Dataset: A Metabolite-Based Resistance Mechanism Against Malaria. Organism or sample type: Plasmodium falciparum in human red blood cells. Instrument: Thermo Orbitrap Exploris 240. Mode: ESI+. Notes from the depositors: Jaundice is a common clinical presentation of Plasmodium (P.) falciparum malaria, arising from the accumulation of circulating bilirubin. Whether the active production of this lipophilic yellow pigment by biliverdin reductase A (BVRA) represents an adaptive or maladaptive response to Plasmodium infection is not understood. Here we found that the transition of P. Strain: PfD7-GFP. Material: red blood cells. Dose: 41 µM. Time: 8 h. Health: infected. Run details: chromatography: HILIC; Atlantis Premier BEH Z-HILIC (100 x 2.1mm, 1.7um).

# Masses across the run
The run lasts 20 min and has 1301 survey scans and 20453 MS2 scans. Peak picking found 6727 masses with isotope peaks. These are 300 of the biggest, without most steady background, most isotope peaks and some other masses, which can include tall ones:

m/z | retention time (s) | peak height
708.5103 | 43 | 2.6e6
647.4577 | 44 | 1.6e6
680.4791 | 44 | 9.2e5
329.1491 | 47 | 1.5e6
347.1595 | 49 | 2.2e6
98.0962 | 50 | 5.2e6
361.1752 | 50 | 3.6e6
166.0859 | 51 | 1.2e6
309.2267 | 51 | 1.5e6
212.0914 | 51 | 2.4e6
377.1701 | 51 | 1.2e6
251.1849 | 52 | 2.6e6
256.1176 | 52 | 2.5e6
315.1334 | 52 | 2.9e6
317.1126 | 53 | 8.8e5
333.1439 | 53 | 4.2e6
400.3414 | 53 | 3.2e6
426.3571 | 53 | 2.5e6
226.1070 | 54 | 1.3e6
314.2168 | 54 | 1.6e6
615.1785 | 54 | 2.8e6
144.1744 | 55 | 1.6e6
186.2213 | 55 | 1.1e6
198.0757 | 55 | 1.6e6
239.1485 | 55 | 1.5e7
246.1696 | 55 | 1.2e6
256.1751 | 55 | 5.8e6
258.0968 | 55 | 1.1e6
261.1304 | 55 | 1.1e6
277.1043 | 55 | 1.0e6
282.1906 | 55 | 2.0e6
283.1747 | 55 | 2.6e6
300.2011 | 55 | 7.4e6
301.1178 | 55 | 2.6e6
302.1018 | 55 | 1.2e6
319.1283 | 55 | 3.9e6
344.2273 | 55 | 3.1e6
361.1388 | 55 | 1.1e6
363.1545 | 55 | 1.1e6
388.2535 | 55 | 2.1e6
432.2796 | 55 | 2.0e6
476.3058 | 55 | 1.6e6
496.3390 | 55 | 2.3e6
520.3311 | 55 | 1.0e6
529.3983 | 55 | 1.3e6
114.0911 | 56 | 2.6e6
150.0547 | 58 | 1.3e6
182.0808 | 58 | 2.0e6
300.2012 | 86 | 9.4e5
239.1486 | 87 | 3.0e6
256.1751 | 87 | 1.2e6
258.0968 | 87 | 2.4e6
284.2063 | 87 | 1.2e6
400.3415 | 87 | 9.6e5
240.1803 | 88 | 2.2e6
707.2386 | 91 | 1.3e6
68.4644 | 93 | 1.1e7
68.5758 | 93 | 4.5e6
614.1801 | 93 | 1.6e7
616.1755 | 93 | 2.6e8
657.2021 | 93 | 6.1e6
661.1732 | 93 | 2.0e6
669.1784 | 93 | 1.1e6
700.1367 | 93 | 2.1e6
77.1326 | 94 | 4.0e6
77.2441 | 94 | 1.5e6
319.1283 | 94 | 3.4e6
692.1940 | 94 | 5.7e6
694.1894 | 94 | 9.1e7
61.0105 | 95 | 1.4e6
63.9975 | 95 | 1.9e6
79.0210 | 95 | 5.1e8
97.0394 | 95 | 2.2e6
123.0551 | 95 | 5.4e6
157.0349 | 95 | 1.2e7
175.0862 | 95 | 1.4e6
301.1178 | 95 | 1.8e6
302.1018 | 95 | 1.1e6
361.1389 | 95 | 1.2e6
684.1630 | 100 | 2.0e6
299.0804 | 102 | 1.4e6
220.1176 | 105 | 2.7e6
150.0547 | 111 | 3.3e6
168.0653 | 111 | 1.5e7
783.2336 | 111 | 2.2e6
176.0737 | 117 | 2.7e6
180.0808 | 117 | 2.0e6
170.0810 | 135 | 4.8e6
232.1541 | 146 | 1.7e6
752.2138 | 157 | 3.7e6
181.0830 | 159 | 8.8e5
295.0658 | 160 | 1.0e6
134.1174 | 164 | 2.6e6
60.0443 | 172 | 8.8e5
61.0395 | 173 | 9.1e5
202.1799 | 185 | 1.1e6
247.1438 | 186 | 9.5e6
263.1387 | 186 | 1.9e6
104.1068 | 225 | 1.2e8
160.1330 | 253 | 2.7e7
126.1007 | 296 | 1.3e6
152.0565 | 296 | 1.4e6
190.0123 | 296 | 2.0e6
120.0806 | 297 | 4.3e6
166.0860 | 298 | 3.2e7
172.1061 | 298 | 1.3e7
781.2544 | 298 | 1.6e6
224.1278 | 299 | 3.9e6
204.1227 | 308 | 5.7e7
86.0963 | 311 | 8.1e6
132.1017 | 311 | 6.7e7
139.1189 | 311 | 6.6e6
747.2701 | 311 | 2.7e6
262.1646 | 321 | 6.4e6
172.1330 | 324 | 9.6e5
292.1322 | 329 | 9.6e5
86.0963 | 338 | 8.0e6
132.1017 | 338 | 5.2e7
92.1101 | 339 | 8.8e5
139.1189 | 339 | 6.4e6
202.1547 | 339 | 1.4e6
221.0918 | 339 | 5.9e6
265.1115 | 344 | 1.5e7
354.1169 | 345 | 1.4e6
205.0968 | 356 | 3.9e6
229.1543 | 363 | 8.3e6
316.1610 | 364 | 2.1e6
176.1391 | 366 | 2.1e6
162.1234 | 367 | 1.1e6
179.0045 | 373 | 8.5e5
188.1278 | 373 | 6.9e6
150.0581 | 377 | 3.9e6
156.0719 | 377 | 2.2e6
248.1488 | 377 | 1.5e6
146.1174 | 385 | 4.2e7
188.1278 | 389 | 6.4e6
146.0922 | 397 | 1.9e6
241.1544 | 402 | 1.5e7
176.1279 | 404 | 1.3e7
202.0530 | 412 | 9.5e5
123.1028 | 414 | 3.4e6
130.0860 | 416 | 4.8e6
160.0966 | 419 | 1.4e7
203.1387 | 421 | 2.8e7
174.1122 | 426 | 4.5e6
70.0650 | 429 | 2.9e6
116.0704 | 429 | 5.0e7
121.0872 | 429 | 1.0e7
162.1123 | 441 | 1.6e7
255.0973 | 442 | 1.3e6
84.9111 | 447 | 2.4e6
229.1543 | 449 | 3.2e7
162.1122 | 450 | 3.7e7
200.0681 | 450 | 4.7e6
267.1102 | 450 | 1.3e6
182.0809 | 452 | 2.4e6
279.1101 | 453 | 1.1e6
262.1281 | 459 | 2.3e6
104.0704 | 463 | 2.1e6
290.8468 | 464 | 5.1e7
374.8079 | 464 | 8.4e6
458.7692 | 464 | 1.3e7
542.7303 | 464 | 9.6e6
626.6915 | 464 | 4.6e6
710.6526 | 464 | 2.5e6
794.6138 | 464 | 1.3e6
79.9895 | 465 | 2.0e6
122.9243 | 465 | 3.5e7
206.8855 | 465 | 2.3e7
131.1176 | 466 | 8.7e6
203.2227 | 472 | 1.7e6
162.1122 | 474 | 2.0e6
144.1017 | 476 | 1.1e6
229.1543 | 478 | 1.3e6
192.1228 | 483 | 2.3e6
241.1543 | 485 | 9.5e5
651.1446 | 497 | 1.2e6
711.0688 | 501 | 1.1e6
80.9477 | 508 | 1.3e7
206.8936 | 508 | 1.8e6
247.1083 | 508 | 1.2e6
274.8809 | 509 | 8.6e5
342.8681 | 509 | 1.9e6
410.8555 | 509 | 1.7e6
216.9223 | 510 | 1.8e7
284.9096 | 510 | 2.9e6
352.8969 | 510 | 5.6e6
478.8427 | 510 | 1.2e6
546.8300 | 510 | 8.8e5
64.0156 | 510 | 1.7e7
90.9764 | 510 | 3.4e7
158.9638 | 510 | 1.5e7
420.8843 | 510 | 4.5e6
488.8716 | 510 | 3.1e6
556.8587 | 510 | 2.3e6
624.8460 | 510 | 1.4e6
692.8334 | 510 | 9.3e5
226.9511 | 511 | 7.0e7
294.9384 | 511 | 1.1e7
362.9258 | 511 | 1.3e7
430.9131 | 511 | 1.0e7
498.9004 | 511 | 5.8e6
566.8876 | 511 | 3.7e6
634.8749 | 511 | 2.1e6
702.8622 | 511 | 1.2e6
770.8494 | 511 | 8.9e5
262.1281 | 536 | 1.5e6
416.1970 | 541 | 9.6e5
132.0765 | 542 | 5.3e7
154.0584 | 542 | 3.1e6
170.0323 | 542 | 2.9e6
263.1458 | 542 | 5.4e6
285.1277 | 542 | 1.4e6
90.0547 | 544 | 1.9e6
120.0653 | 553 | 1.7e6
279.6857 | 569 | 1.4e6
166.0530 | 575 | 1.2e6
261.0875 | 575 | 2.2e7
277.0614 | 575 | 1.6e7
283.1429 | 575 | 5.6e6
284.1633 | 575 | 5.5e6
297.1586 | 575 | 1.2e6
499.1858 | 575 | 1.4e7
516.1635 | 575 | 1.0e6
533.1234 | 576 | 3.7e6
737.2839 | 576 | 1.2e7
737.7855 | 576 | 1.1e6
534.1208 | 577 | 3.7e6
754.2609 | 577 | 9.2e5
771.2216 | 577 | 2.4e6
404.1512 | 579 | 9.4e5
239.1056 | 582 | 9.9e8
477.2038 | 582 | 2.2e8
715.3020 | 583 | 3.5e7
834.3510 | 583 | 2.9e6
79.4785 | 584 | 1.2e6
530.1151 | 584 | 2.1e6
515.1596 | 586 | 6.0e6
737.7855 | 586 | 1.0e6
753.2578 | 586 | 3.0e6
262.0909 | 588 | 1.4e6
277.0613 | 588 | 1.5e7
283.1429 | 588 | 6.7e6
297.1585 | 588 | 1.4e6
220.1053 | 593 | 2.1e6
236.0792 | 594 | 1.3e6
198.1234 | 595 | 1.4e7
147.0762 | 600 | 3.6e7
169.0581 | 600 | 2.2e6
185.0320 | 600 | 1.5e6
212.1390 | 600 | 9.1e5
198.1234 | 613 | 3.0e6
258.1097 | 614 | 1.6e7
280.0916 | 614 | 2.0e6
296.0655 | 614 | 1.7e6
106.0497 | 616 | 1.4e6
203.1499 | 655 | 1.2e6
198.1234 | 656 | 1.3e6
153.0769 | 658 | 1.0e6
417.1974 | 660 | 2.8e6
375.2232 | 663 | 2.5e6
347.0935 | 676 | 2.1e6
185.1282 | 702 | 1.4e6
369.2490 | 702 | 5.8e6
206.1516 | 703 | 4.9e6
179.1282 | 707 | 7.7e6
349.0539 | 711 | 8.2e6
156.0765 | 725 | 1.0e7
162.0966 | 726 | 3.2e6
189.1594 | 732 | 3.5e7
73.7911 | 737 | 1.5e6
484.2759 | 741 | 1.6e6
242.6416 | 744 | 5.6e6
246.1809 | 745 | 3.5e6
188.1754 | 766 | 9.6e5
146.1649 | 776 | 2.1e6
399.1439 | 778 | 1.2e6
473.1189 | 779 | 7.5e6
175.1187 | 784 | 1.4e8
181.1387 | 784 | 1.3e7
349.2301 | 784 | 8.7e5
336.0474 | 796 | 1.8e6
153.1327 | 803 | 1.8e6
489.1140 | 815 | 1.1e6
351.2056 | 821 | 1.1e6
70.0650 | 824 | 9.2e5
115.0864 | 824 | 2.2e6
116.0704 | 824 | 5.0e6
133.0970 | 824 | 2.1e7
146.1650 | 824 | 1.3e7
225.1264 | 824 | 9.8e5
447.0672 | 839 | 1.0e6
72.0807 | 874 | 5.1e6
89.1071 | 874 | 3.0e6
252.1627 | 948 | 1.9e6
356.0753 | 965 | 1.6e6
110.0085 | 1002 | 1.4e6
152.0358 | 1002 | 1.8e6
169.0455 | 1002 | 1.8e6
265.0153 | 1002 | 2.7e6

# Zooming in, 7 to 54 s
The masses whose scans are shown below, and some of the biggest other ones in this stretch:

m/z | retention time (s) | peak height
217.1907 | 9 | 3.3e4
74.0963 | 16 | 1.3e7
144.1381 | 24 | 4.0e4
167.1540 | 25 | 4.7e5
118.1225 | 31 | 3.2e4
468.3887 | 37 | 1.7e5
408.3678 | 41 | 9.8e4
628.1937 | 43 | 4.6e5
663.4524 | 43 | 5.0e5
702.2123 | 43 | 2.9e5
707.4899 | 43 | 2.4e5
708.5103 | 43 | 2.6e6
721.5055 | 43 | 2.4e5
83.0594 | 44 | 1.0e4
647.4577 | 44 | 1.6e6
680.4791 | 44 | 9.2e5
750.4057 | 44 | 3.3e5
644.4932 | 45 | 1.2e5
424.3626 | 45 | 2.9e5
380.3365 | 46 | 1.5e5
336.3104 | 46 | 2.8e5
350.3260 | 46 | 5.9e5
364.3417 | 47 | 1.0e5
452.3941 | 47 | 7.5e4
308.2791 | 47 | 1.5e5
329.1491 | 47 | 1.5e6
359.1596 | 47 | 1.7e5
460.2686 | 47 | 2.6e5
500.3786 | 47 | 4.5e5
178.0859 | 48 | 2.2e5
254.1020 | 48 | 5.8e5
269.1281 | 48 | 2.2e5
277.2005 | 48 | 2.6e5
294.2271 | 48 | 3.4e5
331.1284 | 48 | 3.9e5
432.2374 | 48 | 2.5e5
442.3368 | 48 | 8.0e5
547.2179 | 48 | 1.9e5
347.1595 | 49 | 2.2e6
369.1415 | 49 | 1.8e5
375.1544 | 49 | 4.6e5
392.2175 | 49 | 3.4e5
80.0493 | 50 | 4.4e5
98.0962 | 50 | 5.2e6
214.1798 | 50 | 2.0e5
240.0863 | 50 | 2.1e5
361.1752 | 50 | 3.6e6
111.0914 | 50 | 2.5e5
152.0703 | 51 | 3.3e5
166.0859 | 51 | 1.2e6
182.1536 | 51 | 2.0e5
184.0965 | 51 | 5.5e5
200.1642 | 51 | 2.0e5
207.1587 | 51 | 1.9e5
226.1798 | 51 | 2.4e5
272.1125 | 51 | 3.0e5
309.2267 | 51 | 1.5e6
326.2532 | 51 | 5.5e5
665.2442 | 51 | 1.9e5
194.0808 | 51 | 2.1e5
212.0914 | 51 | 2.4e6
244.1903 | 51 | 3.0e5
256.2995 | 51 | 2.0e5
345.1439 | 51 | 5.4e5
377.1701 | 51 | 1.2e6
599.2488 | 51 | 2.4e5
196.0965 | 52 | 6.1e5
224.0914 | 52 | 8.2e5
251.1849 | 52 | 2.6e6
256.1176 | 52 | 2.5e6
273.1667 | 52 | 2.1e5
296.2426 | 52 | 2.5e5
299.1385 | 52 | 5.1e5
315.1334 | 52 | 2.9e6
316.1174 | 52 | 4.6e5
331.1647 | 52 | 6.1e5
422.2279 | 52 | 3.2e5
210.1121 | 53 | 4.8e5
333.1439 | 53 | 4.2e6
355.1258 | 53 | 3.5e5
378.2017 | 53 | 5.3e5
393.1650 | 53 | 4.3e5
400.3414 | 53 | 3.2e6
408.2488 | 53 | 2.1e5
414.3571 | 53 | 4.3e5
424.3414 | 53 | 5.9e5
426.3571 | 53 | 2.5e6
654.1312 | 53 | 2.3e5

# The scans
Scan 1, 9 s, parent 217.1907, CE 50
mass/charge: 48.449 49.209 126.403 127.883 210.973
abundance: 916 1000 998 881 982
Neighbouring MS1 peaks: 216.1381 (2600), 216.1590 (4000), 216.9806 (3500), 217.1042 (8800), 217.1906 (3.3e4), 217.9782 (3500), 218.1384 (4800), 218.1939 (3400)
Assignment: Best ion formula, uncertain: C11H25N2O2+. Another ion of the same compound would help confirm this. Some main peaks are unassigned, so the spectrum may be mixed.

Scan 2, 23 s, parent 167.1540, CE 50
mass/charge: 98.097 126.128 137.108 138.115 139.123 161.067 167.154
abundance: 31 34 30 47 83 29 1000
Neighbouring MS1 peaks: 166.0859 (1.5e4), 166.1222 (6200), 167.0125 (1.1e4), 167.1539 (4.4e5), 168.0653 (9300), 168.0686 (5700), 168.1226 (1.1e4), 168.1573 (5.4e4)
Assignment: Composition C10H19N2+; not identified further. Estimated probability 1.00.

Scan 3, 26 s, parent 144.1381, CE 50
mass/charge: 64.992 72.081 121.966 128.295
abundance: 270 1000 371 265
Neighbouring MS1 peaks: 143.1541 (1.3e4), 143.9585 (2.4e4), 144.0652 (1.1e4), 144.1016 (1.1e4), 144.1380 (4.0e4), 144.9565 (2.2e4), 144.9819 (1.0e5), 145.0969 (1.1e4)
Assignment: C8H18NO+; most likely C8H17NO as [M+H]+. No structure assigned. Estimated probability 0.79. The spectrum may be mixed.

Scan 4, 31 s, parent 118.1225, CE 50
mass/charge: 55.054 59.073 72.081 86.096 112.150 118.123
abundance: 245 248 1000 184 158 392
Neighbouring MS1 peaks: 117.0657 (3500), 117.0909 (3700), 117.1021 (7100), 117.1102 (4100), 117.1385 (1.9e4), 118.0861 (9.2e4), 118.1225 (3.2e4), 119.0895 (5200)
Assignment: Composition C6H16NO+; not identified further. Estimated probability 0.98. Class: Organonitrogen compounds. A better scan would help confirm this. The spectrum may be mixed.

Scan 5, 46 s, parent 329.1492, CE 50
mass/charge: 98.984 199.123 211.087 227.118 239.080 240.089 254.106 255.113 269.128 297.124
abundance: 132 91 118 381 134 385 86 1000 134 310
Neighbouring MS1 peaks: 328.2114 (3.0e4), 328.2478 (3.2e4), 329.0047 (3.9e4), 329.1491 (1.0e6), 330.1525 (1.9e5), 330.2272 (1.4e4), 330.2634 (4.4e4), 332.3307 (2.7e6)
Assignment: Composition C18H21N2O4+; not identified further. Estimated probability 0.98.

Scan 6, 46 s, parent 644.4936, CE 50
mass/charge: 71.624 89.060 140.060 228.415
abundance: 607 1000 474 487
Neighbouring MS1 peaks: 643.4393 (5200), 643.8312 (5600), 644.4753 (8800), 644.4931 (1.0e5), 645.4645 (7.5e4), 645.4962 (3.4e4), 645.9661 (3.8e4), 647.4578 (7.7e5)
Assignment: Composition C32H70NO11+; not identified further. A better scan would help confirm this. Some main peaks are unassigned, so the spectrum may be mixed.

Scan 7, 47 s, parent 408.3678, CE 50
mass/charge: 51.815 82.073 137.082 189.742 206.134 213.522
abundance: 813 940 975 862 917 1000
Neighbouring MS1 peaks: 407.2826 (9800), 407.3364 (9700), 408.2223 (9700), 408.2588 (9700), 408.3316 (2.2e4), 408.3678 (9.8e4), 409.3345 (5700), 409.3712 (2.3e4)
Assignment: Composition C22H50NO5+; not identified further. A better scan would help confirm this. Some main peaks are unassigned, so the spectrum may be mixed.

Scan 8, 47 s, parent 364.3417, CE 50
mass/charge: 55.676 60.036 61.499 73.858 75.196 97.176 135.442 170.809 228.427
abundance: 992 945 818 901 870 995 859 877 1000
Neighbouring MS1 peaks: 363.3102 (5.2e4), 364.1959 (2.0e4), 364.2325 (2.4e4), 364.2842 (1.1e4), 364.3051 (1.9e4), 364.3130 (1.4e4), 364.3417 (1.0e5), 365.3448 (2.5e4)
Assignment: Best ion formula, uncertain: C20H46NO4+. A better scan would help confirm this. Some main peaks are unassigned, so the spectrum may be mixed. The spectrum may be mixed.

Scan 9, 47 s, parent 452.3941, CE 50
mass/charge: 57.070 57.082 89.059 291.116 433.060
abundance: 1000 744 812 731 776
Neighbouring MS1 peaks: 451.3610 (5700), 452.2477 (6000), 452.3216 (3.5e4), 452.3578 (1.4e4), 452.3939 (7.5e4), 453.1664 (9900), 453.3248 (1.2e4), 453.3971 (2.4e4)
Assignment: Composition C24H54NO6+; not identified further. A better scan would help confirm this. Some main peaks are unassigned, so the spectrum may be mixed.

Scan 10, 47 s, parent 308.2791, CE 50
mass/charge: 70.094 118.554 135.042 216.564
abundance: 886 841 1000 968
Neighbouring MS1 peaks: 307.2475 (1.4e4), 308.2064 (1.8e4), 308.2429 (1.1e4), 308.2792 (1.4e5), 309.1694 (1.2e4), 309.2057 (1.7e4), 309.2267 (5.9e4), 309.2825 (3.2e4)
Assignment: Composition C16H38NO4+; not identified further. A better scan would help confirm this. Some main peaks are unassigned, so the spectrum may be mixed.

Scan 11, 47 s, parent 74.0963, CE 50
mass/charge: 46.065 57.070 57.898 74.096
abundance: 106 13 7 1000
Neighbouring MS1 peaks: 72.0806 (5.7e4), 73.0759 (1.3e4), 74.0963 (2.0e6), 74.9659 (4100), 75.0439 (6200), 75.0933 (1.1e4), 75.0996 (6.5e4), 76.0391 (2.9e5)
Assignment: Composition C4H12N+; not identified further. Estimated probability 1.00. Class: Organonitrogen compounds. Possibly formed in the source.

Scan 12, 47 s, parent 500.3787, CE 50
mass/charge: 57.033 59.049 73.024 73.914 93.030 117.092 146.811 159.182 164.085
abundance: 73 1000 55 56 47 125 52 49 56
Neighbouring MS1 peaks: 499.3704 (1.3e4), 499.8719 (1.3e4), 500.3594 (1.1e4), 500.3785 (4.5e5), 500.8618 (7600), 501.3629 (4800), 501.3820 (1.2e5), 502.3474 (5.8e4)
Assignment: [M+NH4]+ of C24H50O9; best candidate, uncertain: PPG (8), CC(O)COC(C)COC(C)COC(C)COC(C)COC(C)COC(C)COC(C)CO. Estimated probability 0.69. Class: Organooxygen compounds.
Structure candidates for C24H50O9 [M+NH4]+, most likely first:
- PPG (8), CC(O)COC(C)COC(C)COC(C)COC(C)COC(C)COC(C)COC(C)CO: 69%
- CC(O)COC(C)COC(C)COC(C)COCC(C)OCC(C)OCC(C)OCC(C)O: 6%
- not listed: 25%

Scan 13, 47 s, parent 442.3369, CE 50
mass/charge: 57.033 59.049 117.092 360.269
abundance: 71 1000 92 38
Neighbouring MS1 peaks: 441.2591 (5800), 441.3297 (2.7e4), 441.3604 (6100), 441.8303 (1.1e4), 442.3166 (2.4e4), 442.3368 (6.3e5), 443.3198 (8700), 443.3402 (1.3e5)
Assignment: Peaks explained: 117.092 C6H13O2+, 59.049 C3H7O+, 57.033 C3H5O+. [M+NH4]+ of C21H44O8; best candidate, uncertain: PPG (7), CC(O)COC(C)COC(C)COC(C)COC(C)COC(C)COC(C)CO. Estimated probability 0.64. Class: Organooxygen compounds.
Structure candidates for C21H44O8 [M+NH4]+, most likely first:
- PPG (7), CC(O)COC(C)COC(C)COC(C)COC(C)COC(C)COC(C)CO: 64%
- not listed: 36%

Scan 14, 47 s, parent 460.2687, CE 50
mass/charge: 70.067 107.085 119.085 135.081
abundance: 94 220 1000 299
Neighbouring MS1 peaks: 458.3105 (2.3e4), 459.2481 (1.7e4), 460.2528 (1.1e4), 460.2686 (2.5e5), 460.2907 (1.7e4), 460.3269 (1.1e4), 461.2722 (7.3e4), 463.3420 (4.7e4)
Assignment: Best ion formula, uncertain: C26H38NO6+. A better scan would help confirm this. Estimated probability 0.70.

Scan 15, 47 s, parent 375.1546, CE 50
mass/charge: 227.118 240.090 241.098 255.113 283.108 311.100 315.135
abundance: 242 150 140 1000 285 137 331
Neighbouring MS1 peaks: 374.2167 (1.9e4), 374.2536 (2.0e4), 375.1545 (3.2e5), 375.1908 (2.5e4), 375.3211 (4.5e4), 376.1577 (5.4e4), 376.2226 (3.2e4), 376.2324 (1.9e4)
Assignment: Fragment formulas: 315.135 C17H19N2O4+, 283.108 C16H15N2O3+, 255.113 C15H15N2O2+, 227.118 C14H15N2O+. C19H23N2O6+; most likely C19H22N2O6 as [M+H]+. No structure assigned. Estimated probability 0.92.

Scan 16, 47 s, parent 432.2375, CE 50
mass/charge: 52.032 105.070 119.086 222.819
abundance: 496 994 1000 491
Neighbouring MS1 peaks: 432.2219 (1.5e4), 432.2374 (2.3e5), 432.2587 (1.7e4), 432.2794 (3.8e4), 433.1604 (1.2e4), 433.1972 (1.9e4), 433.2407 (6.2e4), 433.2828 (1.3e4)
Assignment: Assigned product ions: 119.086 C9H11+, 105.070 C8H9+. Best ion formula, uncertain: C24H34NO6+. Estimated probability 0.51.

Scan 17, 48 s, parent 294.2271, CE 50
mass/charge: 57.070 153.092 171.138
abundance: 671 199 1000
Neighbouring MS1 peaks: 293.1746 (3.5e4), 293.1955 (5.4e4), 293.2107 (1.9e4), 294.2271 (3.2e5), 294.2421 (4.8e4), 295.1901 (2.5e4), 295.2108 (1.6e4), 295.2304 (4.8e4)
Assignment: Peaks explained: 153.092 C9H13O2+, 57.070 C4H9+. Best ion formula, uncertain: C14H32NO5+. Some main peaks are unassigned, so the spectrum may be mixed.

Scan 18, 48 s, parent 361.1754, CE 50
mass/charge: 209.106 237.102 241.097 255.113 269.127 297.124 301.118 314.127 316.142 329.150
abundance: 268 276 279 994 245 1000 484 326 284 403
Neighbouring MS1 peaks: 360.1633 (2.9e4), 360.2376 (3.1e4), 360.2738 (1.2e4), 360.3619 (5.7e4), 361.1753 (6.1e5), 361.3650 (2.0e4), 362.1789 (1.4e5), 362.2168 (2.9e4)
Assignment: C19H25N2O5+; most likely C19H24N2O5 as [M+H]+. No structure assigned. Estimated probability 0.89.

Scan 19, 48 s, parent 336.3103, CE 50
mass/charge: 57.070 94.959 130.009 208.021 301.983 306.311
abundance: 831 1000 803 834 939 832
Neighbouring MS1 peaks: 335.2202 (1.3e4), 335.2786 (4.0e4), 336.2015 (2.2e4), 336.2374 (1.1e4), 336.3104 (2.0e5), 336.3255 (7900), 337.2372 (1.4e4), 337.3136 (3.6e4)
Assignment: Composition C18H42NO4+; not identified further. A better scan would help confirm this. Some main peaks are unassigned, so the spectrum may be mixed.

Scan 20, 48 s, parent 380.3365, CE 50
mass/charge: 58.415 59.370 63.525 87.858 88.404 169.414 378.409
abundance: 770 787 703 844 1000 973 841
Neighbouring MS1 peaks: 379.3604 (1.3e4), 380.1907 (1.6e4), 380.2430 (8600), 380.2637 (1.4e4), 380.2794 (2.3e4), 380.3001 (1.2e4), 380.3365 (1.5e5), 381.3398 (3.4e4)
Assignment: Best ion formula, uncertain: C20H46NO5+. A better scan would help confirm this. Some main peaks are unassigned, so the spectrum may be mixed.

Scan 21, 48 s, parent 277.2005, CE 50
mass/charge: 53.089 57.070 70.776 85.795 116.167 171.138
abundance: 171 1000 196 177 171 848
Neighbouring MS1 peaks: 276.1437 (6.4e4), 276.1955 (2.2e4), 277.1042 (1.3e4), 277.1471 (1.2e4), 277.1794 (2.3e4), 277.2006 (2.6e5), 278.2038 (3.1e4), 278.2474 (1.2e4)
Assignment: Composition C14H29O5+; not identified further. Estimated probability 0.97. Class: Fatty Acyls.
Structure candidates for C14H28O5 [M+H]+, most likely first:
- 2-[2-(2-hydroxyethoxy)ethoxy]ethyl 2-ethylhexanoate, CCCCC(CC)C(=O)OCCOCCOCCO: 13%
- 2-[2-(2-hydroxyethoxy)ethoxy]ethyl octanoate, CCCCCCCC(=O)OCCOCCOCCO: 5%
- 2-[2-(2-hydroxyethoxy)ethoxy]ethyl 6-methylheptanoate, CC(C)CCCCC(=O)OCCOCCOCCO: 4%
- not listed: 78%

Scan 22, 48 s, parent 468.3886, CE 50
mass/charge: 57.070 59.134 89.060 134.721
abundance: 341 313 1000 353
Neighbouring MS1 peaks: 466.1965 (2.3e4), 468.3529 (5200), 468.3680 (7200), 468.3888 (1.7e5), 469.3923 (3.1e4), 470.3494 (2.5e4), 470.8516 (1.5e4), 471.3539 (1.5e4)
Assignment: [M+NH4]+ of C24H50O7; a weak lead is Hexaethylene glycol monododecyl ether, CCCCCCCCCCCCOCCOCCOCCOCCOCCOCCO or something close to it. A better scan would help confirm this. Estimated probability 0.50.
Structure candidates for C24H50O7 [M+NH4]+, most likely first:
- Hexaethylene glycol monododecyl ether, CCCCCCCCCCCCOCCOCCOCCOCCOCCOCCO: 20%
- not listed: 80%

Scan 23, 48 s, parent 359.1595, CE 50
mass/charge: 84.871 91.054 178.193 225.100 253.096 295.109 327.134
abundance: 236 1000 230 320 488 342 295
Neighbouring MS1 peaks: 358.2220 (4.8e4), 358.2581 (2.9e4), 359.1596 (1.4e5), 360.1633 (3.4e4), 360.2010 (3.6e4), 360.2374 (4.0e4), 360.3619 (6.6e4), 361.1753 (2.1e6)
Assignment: Best ion formula, uncertain: C19H23N2O5+. A better scan would help confirm this. Estimated probability 0.69.
Structure candidates for C19H22N2O5 [M+H]+, most likely first:
- COC(=O)C1=C(C)NC(C)=C(C(=O)OC)C1c1ccc(NC(C)=O)cc1: 25%
- COC(=O)C1=C(C)N=C(C)C(C(=O)OC)C1c1ccc(NC(C)=O)cc1: 6%
- not listed: 69%

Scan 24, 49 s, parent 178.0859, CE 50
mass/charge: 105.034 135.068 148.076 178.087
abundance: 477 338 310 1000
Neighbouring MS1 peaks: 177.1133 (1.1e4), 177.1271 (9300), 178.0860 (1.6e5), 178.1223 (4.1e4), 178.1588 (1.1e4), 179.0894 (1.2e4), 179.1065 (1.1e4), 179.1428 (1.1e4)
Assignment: C10H12NO2+; most likely C10H11NO2 as [M+H]+. No structure assigned. Estimated probability 0.86.

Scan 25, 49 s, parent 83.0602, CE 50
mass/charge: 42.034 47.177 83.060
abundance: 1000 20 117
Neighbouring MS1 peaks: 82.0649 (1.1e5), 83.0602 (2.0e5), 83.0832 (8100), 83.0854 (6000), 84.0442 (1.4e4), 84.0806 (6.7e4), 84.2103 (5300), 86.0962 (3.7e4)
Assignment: Composition C4H7N2+; not identified further. A better scan would help confirm this. Estimated probability 0.98.

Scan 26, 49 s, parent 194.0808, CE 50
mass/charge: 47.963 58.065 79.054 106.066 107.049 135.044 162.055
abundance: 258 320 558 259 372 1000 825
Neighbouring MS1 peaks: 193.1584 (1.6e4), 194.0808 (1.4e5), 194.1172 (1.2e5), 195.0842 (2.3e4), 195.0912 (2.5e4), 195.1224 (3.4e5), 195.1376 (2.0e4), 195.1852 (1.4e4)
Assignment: Peaks explained: 162.055 C9H8NO2+, 135.044 C8H7O2+, 107.049 C7H7O+, 79.054 C6H7+. C10H12NO3+; most likely C10H11NO3 as [M+H]+. No structure assigned. Estimated probability 0.76. The spectrum may be mixed.

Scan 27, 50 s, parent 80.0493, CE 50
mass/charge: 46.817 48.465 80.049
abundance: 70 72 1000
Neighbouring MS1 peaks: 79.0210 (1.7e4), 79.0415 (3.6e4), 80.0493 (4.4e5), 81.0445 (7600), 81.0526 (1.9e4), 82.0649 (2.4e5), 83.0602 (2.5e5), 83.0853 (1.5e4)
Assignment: Composition C5H6N+; not identified further. Possibly formed in the source.

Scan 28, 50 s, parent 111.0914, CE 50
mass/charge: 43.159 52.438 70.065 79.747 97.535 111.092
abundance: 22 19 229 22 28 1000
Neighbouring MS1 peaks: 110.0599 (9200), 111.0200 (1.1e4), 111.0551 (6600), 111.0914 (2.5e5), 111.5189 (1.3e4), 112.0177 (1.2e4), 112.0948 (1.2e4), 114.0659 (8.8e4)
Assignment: Composition C6H11N2+; not identified further. A better scan would help confirm this. Estimated probability 0.97.

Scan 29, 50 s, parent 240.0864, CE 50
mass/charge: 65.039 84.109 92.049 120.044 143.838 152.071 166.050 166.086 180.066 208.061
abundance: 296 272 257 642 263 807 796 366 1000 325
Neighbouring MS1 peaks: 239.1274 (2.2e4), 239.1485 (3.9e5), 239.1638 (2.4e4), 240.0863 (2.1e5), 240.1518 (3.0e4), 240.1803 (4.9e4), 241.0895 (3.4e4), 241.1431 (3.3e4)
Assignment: Fragment formulas: 180.066 C9H10NO3+, 166.050 C8H8NO3+, 152.071 C8H10NO2+. C11H14NO5+; most likely C11H13NO5 as [M+H]+. No structure assigned. Estimated probability 0.88.

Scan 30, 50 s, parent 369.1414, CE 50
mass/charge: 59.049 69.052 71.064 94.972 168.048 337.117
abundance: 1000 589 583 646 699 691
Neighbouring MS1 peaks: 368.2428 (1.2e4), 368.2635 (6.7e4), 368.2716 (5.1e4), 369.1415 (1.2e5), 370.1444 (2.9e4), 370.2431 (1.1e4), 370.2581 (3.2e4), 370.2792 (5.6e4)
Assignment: Composition C18H22N2NaO5+; not identified further. Another ion of the same compound would help confirm this. Some main peaks are unassigned, so the spectrum may be mixed.

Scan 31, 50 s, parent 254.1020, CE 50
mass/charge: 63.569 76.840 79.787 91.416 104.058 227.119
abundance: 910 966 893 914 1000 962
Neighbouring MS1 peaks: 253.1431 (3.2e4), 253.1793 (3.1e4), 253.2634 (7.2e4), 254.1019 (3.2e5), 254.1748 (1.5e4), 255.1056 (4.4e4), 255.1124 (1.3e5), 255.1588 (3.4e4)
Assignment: Composition C12H16NO5+; not identified further. A better scan would help confirm this. Some main peaks are unassigned, so the spectrum may be mixed.

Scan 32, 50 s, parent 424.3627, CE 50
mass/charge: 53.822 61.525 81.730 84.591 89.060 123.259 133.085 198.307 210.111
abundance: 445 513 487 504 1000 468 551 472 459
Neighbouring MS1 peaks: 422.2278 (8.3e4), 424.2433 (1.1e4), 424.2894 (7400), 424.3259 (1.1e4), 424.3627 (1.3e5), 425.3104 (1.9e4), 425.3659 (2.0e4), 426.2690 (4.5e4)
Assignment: [M+NH4]+ of C22H46O6; probably Laureth-5, CCCCCCCCCCCCOCCOCCOCCOCCOCCO or a near isomer. Some main peaks are unassigned, so the spectrum may be mixed.

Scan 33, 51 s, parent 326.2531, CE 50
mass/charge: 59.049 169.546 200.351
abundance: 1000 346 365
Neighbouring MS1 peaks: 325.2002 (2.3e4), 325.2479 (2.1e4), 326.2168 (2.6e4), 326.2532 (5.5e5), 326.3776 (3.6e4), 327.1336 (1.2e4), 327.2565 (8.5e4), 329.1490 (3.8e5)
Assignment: [M+NH4]+ of C15H32O6, probably PPG (5), CC(O)COC(C)COC(C)COC(C)COC(C)CO. Estimated probability 0.73. Class: Organooxygen compounds. Another ion of the same compound would help confirm this.

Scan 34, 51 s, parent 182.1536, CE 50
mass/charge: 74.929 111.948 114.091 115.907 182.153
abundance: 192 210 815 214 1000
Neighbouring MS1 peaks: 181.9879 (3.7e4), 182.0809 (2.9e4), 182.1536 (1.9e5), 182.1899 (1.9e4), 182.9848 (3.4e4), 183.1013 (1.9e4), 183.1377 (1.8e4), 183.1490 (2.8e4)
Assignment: C11H20NO+; most likely C11H19NO as [M+H]+. No structure assigned. Estimated probability 0.79.

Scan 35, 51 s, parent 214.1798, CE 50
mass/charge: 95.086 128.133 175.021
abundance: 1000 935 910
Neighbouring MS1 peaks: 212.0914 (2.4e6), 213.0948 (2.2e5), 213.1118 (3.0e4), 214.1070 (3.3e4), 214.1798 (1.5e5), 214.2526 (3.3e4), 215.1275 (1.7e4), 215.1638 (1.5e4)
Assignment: Composition C12H24NO2+; not identified further.

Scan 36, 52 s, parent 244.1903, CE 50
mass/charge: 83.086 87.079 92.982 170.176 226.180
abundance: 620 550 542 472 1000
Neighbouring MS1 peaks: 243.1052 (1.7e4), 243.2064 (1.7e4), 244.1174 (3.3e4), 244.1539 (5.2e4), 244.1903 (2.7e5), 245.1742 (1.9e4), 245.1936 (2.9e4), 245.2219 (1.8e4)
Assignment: Composition C13H26NO3+; not identified further. Estimated probability 0.96.

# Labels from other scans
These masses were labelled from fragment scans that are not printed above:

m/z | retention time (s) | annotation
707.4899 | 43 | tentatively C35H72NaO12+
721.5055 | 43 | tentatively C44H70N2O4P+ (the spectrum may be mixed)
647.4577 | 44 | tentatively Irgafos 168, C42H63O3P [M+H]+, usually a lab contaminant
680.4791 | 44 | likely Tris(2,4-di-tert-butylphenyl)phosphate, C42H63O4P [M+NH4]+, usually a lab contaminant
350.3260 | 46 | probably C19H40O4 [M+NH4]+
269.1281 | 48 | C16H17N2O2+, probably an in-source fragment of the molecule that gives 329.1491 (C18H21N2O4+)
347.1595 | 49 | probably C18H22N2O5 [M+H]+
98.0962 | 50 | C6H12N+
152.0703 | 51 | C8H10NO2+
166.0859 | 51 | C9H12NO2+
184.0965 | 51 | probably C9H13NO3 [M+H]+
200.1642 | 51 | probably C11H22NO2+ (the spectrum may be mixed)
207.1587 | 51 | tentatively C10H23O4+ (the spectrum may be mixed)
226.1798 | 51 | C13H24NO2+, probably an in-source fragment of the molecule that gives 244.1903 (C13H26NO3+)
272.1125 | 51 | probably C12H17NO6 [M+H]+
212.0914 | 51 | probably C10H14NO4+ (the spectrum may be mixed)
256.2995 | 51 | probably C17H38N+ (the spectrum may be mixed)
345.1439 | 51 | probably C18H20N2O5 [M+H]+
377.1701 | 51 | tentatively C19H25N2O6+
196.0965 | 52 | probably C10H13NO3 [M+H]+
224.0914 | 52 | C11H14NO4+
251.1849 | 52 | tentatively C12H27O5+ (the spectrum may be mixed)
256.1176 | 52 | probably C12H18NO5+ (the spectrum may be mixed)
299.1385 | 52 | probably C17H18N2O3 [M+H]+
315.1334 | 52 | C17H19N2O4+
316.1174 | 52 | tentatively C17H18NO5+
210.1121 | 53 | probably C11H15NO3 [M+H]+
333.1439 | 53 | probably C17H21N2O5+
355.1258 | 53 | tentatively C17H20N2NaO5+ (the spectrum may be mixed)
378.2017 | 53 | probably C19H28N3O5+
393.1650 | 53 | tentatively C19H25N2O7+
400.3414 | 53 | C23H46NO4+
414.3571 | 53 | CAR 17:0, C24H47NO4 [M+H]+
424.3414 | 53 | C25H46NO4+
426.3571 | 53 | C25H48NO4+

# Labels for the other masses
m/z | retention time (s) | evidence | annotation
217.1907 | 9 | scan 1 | tentatively C11H25N2O2+ (the spectrum may be mixed)
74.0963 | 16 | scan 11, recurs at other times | C4H12N+ (perhaps background, or a peak's tail)
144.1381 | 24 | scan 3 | probably C8H17NO [M+H]+ (the spectrum may be mixed)
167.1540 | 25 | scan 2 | C10H19N2+
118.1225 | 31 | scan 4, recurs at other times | probably C6H16NO+ (the spectrum may be mixed) (perhaps background, or a peak's tail)
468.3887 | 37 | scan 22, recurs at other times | tentatively Hexaethylene glycol monododecyl ether or an isomer, C24H50O7 [M+NH4]+, usually a lab contaminant (perhaps background, or a peak's tail)
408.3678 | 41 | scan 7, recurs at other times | probably C22H50NO5+ (the spectrum may be mixed) (perhaps background, or a peak's tail)
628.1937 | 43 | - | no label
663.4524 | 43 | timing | probably [M+H]+ of the molecule that gives 680.4791 (likely Tris(2,4-di-tert-butylphenyl)phosphate), usually a lab contaminant
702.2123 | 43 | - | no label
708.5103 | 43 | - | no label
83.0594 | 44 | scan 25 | probably C4H7N2+
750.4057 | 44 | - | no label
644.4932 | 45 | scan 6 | probably C32H70NO11+ (the spectrum may be mixed)
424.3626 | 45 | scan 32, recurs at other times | likely Laureth-5 or an isomer, C22H46O6 [M+NH4]+ (the spectrum may be mixed), usually a lab contaminant (perhaps background, or a peak's tail)
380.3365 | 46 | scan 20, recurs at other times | tentatively C20H46NO5+ (the spectrum may be mixed) (perhaps background, or a peak's tail)
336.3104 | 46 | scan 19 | probably C18H42NO4+ (the spectrum may be mixed)
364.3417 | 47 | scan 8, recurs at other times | tentatively C20H46NO4+ (the spectrum may be mixed) (perhaps background, or a peak's tail)
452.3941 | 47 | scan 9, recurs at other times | probably C24H54NO6+ (the spectrum may be mixed) (perhaps background, or a peak's tail)
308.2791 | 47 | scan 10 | probably C16H38NO4+ (the spectrum may be mixed)
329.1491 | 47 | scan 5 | C18H21N2O4+
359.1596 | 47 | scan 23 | tentatively C19H23N2O5+
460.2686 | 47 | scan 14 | tentatively C26H38NO6+
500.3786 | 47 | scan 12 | tentatively PPG (8), C24H50O9 [M+NH4]+, usually a lab contaminant
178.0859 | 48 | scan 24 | probably C10H11NO2 [M+H]+
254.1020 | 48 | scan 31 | probably C12H16NO5+ (the spectrum may be mixed)
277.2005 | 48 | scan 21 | C14H29O5+
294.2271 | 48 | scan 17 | tentatively C14H32NO5+ (the spectrum may be mixed)
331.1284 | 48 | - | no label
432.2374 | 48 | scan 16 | tentatively C24H34NO6+
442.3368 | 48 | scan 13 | tentatively PPG (7), C21H44O8 [M+NH4]+, usually a lab contaminant
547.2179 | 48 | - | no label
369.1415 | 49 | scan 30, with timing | probably [M+Na]+ of the molecule that gives 347.1595 (C18H22N2O5)
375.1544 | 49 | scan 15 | probably C19H22N2O6 [M+H]+
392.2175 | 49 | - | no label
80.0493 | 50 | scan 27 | probably C5H6N+
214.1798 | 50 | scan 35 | probably C12H24NO2+
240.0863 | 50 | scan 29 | probably C11H13NO5 [M+H]+
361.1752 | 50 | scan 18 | probably C19H24N2O5 [M+H]+
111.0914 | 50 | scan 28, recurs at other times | probably C6H11N2+ (perhaps background, or a peak's tail)
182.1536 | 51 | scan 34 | probably C11H19NO [M+H]+
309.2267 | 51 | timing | probably [M+H]+ of the molecule that gives 326.2532 (likely PPG (5)), usually a lab contaminant
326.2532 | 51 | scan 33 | likely PPG (5), C15H32O6 [M+NH4]+, usually a lab contaminant
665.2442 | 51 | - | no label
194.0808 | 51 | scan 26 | probably C10H11NO3 [M+H]+ (the spectrum may be mixed)
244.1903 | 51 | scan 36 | C13H26NO3+
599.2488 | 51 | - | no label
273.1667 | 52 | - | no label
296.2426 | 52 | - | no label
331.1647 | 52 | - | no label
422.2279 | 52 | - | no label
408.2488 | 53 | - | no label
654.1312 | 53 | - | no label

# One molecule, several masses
- At 44 s, 2 masses probably come from one molecule, likely Tris(2,4-di-tert-butylphenyl)phosphate (C42H63O4P), usually a lab contaminant: 680.4791 [M+NH4]+ and 663.4524 [M+H]+.
- At 49 s, 2 masses probably come from one molecule, C18H22N2O5: 347.1595 [M+H]+ and 369.1415 [M+Na]+.
- At 51 s, 2 masses probably come from one molecule, likely PPG (5) (C15H32O6), usually a lab contaminant: 326.2532 [M+NH4]+ and 309.2267 [M+H]+.